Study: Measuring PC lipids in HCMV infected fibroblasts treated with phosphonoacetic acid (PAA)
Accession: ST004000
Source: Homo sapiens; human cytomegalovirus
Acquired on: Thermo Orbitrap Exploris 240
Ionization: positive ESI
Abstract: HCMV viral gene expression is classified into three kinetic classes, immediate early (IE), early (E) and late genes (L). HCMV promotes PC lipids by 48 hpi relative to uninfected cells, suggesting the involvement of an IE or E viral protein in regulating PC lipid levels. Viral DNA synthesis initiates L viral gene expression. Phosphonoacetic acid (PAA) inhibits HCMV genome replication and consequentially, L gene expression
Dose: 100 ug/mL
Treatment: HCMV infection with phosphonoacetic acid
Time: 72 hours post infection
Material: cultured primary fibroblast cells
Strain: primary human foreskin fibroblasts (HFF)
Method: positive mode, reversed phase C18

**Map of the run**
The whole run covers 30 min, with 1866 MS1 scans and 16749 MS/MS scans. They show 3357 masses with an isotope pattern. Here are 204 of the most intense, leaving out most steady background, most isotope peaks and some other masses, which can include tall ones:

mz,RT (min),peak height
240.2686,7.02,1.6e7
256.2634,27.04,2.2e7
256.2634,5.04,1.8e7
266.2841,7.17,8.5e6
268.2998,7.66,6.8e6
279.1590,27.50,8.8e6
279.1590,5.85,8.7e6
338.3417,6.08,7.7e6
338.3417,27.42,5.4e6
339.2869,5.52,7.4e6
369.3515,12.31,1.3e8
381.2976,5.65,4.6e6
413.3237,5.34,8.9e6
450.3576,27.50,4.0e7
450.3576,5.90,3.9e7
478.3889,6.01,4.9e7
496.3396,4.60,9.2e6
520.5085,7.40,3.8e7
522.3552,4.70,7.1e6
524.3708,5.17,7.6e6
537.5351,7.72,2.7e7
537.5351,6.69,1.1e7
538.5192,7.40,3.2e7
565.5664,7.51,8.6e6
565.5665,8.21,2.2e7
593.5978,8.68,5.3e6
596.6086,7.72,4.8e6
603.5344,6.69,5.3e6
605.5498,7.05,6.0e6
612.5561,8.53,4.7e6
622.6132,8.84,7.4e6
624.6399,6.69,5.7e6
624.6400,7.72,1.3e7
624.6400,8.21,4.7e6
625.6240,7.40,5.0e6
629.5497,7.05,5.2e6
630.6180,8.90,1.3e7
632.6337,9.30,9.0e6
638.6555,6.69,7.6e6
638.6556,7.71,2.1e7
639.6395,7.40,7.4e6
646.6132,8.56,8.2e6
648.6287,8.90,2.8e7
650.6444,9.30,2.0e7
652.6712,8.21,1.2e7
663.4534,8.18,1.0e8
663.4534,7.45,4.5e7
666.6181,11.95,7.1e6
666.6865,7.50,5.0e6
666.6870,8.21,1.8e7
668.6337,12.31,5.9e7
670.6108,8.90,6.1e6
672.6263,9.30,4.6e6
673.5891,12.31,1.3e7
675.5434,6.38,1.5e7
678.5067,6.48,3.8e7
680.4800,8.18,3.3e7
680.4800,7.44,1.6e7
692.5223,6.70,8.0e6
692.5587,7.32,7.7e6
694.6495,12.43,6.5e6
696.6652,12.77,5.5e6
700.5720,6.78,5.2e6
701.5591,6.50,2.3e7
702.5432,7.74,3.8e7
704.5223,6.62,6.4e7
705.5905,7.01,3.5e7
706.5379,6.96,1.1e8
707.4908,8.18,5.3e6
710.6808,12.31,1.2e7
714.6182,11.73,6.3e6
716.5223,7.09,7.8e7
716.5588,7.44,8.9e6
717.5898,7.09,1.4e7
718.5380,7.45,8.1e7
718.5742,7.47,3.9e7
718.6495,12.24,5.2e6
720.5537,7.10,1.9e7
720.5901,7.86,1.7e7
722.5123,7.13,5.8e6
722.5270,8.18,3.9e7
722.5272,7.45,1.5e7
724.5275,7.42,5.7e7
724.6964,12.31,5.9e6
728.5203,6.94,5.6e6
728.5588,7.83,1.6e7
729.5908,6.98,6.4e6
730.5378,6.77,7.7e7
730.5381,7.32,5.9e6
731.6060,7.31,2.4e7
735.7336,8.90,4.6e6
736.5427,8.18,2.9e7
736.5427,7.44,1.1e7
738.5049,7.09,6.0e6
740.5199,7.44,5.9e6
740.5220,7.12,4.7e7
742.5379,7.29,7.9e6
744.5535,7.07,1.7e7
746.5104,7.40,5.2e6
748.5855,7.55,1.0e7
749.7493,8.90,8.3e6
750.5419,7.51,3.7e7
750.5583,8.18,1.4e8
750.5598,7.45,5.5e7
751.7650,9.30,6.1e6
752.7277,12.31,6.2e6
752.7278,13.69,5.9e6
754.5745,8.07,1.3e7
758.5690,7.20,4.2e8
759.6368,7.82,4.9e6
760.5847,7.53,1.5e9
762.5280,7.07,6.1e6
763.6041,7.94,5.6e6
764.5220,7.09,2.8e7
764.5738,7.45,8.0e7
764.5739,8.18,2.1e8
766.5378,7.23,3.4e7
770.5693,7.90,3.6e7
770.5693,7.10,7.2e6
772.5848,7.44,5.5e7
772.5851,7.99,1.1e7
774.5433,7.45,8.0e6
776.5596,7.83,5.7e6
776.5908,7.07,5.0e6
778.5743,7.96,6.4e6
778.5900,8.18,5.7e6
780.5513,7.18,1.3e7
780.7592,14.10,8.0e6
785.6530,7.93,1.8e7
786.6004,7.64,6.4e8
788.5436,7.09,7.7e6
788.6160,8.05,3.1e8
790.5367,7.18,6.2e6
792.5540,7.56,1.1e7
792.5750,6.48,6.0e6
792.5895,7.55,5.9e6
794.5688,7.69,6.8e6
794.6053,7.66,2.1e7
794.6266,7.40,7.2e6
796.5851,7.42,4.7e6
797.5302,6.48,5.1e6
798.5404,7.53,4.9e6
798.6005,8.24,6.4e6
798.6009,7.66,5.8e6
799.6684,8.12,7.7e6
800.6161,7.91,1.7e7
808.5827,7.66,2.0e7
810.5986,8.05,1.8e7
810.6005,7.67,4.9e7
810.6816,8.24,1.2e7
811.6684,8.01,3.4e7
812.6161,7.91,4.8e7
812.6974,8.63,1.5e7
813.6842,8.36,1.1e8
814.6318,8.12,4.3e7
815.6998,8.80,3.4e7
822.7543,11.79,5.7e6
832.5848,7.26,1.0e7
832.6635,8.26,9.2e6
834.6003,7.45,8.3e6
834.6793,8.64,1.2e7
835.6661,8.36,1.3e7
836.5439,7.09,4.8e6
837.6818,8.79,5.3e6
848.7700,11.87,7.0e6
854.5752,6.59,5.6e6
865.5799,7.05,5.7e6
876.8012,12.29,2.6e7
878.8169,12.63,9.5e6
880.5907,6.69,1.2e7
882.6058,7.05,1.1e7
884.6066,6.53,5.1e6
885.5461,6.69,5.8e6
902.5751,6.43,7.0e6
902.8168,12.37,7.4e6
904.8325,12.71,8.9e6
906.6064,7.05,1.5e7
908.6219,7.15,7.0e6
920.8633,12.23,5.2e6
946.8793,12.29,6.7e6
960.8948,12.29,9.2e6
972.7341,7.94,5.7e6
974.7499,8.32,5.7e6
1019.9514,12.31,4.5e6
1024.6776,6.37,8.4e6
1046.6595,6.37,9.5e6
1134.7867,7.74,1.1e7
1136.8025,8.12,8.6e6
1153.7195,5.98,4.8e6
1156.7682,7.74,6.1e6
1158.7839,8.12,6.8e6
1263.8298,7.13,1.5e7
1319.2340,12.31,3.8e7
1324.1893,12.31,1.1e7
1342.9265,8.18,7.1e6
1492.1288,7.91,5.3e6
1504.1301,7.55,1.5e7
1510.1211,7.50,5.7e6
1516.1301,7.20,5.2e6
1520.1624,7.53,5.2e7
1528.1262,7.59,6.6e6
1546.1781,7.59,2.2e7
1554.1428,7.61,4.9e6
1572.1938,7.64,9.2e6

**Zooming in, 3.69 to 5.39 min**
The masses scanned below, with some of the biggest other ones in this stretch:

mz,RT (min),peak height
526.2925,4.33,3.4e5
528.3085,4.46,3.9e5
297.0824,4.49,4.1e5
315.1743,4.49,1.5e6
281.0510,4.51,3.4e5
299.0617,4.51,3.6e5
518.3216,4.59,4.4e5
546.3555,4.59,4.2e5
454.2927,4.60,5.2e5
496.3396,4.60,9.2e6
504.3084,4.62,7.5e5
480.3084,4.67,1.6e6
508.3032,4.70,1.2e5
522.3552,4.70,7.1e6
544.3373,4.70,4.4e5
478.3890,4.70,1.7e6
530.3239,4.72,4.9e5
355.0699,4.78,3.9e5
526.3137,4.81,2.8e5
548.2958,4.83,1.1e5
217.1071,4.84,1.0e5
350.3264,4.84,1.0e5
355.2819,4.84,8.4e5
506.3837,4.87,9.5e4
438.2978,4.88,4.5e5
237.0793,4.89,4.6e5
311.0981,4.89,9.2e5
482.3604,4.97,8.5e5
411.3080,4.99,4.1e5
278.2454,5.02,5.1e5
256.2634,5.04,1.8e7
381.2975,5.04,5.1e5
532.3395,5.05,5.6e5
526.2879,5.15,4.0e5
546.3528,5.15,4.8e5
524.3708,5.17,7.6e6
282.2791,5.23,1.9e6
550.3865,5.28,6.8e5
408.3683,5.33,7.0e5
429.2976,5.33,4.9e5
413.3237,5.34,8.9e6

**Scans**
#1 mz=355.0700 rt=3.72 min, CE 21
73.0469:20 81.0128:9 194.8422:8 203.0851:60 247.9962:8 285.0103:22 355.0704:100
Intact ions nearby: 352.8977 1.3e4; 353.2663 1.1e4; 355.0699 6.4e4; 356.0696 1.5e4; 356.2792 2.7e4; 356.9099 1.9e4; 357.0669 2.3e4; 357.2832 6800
Reads as siloxane background ion. (p = 0.95)

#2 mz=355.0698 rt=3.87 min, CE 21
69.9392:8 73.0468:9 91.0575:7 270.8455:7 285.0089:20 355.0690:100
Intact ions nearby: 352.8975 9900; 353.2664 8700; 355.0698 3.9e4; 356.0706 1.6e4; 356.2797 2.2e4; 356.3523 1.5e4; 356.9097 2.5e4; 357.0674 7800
Reads as siloxane background ion. This scan alone may not settle the call. (p = 0.93)

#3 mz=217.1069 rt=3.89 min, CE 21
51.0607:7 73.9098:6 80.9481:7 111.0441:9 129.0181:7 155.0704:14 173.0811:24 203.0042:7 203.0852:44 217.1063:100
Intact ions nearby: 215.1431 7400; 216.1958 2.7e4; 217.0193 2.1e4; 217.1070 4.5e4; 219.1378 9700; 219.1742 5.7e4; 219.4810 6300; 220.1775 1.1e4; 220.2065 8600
Best ion formula, uncertain: C10H17O5+. This scan alone may not settle the call.

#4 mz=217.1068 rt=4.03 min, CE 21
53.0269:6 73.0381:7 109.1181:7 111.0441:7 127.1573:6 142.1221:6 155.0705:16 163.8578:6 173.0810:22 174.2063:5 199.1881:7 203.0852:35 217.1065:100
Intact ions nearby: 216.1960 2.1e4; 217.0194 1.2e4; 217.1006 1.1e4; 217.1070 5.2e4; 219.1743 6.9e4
Best ion formula, uncertain: C10H17O5+. This scan alone may not settle the call.

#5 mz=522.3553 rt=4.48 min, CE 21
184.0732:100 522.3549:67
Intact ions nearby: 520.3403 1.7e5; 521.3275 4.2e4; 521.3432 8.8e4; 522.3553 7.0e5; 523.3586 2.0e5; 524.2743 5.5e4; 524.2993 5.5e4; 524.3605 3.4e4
The ion is C26H53NO7P+. (p = 1.00).
Peak assignments: 522.3549 C26H53NO7P+ precursor; 184.0732 C5H15NO4P+

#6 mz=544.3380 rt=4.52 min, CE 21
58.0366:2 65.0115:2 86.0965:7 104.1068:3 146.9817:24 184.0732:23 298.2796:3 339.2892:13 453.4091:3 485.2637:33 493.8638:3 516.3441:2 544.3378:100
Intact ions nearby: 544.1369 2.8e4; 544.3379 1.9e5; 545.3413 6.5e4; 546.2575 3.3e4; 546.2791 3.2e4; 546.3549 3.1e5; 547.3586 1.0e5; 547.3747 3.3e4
C26H52NNaO7P+; most likely C26H52NO7P as [M+Na]+. No structure assigned. (p = 0.95). Class: Glycerophospholipids.
Peak assignments: 544.3378 C26H52NNaO7P+ precursor; 485.2637 C23H43NaO7P+; 339.2892 C21H39O3+; 146.9817 C2H5NaO4P+; 104.1068 C5H14NO+; 86.0965 C5H12N+

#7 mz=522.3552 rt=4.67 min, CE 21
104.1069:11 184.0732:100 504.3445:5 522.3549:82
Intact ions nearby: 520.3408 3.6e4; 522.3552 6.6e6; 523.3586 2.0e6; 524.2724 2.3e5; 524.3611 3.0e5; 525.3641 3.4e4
Elutes with scan 6, and the two masses fit one molecule, C26H52NO7P, as [M+Na]+ there and [M+H]+ here. The ion is then C26H53NO7P+.
Peak assignments: 522.3549 C26H53NO7P+ precursor; 504.3445 C26H51NO6P+; 184.0732 C5H15NO4P+; 104.1069 C5H14NO+

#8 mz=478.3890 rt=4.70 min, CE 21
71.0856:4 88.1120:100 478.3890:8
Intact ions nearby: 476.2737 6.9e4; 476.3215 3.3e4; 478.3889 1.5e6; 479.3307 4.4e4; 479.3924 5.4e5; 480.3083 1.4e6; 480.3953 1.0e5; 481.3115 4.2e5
The ion is C29H52NO4+. (p = 0.95).
Peak assignments: 478.3890 C29H52NO4+ precursor; 88.1120 C5H14N+; 71.0856 C5H11+

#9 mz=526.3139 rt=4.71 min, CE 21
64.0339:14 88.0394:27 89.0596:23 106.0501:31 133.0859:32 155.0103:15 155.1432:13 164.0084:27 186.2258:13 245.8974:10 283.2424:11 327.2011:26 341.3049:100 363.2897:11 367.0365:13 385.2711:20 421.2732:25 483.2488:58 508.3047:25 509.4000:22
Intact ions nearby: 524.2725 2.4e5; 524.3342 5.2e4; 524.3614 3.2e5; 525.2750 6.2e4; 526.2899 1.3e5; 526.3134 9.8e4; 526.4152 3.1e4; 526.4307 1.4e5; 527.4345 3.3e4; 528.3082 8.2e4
Probably LPS 18:0, C24H48NO9P, as [M+H]+. (p = 0.89) The spectrum may be mixed.
Peak assignments: 508.3047 C24H47NO8P+; 385.2711 C18H42O6P+; 363.2897 C23H39O3+; 341.3049 C21H41O3+; 283.2424 C21H31+; 155.1432 C10H19O+; 155.0103 C3H8O5P+; 133.0859 C6H13O3+; 106.0501 C3H8NO3+; 89.0596 C4H9O2+; 88.0394 C3H6NO2+

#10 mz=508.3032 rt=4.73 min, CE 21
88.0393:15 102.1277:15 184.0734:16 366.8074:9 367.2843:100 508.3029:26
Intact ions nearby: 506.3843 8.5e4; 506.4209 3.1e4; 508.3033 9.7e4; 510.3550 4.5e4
The ion is C24H47NO8P+. (p = 0.99). Class: Glycerophospholipids.
Peak assignments: 508.3029 C24H47NO8P+ precursor; 367.2843 C22H39O4+; 184.0734 C5H15NO4P+; 102.1277 C6H16N+; 88.0393 C3H6NO2+

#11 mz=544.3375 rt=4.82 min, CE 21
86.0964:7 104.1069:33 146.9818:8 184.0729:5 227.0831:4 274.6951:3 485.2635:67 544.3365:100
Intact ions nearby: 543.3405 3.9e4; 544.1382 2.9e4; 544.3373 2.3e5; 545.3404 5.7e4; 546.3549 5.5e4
C26H52NNaO7P+; most likely C26H52NO7P as [M+Na]+. No structure assigned. (p = 0.97). Class: Glycerophospholipids.
Peak assignments: 544.3365 C26H52NNaO7P+ precursor; 485.2635 C23H43NaO7P+; 146.9818 C2H5NaO4P+; 104.1069 C5H14NO+; 86.0964 C5H12N+

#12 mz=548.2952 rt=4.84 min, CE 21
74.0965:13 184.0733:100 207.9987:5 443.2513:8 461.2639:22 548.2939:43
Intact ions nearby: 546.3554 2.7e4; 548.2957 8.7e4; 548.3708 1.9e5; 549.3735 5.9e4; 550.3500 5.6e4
Elutes with scan 9, and the two masses fit one molecule, C24H48NO9P, as [M+H]+ there and [M+Na]+ here. So this ion is probably C24H48NNaO9P+.
Peak assignments: 548.2939 C24H48NNaO9P+ precursor; 461.2639 C21H43NaO7P+; 207.9987 C3H8NNaO6P+; 74.0965 C4H12N+

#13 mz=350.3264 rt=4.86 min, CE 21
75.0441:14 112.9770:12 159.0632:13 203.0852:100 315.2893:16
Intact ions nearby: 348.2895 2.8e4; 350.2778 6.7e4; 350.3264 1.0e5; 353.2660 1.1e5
Losses from the precursor: H2O + NH3 to 315.2893.

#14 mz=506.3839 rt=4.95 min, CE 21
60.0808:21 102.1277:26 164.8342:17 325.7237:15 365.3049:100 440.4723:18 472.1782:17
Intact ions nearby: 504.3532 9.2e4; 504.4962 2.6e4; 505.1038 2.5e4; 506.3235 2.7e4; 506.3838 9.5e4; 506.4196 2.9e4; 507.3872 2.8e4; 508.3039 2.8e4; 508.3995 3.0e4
The ion is C30H52NO5+. (p = 0.97).
Candidates for C30H48O5 [M+NH4]+, with the chance of each: 0.10 euscaphic acid, CC1CCC2(C(=O)O)CCC3(C)C(=CCC4C5(C)CC(O)C(O)C(C)(C)C5CCC43C)C2C1(C)O; 0.90 something else
Peak assignments: 365.3049 C23H41O3+; 102.1277 C6H16N+; 60.0808 C3H10N+

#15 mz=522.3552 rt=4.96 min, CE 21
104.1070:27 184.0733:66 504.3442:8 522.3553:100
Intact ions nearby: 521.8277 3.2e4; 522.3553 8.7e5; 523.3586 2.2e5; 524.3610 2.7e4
This mass peaks at the same time as that of scan 6, and the two masses fit one molecule, C26H52NO7P, as [M+Na]+ there and [M+H]+ here. Level 3: LPC 18:1 | C26H52NO7P | [M+H]+.
Peak assignments: 522.3553 C26H53NO7P+ precursor; 504.3442 C26H51NO6P+; 184.0733 C5H15NO4P+; 104.1070 C5H14NO+

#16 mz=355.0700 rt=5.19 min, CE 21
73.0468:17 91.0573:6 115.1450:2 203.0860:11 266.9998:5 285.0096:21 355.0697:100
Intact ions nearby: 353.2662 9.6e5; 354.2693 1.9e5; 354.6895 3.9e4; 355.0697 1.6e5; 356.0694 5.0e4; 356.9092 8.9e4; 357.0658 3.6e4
Reads as siloxane background ion. (p = 0.95)

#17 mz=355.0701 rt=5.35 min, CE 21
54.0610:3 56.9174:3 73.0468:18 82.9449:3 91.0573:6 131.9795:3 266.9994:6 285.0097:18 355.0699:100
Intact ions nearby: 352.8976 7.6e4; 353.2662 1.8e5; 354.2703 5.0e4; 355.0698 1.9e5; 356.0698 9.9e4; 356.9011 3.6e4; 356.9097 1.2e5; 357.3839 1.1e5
Reads as siloxane background ion. (p = 0.95)

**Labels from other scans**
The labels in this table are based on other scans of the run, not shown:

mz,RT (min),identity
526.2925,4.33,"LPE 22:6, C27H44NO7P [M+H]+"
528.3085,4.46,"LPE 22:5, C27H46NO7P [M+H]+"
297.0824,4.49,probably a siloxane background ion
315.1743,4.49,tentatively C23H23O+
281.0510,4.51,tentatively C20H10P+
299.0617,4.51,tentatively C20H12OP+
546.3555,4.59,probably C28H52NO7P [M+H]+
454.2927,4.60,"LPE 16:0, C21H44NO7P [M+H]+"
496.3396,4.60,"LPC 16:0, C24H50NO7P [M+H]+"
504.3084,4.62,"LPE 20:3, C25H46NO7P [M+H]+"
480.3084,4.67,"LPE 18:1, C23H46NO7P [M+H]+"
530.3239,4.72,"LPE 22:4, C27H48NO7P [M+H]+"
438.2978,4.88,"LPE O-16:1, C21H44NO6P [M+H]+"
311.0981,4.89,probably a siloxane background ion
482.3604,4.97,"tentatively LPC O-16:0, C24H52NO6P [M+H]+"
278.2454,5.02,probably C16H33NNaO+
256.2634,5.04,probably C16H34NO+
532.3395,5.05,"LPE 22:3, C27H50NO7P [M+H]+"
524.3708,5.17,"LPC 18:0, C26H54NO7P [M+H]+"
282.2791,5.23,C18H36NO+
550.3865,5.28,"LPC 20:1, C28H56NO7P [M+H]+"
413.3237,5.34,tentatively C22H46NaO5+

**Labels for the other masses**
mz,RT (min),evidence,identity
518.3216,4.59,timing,probably [M+Na]+ of the molecule that gives 496.3396 (LPC 16:0)
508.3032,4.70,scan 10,C24H47NO8P+
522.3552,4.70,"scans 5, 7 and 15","LPC 18:1, C26H52NO7P [M+H]+"
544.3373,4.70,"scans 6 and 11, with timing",probably [M+Na]+ of the molecule that gives 522.3552 (LPC 18:1)
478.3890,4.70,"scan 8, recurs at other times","C29H52NO4+ (perhaps background, or a peak's tail)"
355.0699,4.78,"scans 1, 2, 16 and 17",probably a siloxane background ion
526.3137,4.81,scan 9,"likely LPS 18:0, C24H48NO9P [M+H]+ (the spectrum may be mixed)"
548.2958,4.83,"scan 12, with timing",probably [M+Na]+ of the molecule that gives 526.3137 (likely LPS 18:0)
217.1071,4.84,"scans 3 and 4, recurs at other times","tentatively C10H17O5+ (perhaps background, or a peak's tail)"
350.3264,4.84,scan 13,unknown
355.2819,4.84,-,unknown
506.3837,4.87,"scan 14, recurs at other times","C30H52NO5+ (perhaps background, or a peak's tail)"
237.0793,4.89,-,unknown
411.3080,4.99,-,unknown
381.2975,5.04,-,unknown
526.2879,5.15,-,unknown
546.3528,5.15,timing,probably [M+Na]+ of the molecule that gives 524.3708 (LPC 18:0)
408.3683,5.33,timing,probably [M+NH4]+ of the molecule that gives 413.3237 (tentatively C22H46O5)
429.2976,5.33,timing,probably [M+K]+ of the molecule that gives 413.3237 (tentatively C22H46O5)

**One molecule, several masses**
- At 4.60 min, 2 masses probably come from one molecule, LPC 16:0 (C24H50NO7P): 496.3396 [M+H]+ and 518.3216 [M+Na]+.
- At 4.70 min, 2 masses probably come from one molecule, LPC 18:1 (C26H52NO7P): 522.3552 [M+H]+ and 544.3373 [M+Na]+.
- At 4.81 min, 2 masses probably come from one molecule, likely LPS 18:0 (C24H48NO9P): 526.3137 [M+H]+ and 548.2958 [M+Na]+.
- At 5.17 min, 2 masses probably come from one molecule, LPC 18:0 (C26H54NO7P): 524.3708 [M+H]+ and 546.3528 [M+Na]+.
- At 5.34 min, 3 masses probably come from one molecule, C22H46O5: 413.3237 [M+Na]+, 408.3683 [M+NH4]+ and 429.2976 [M+K]+.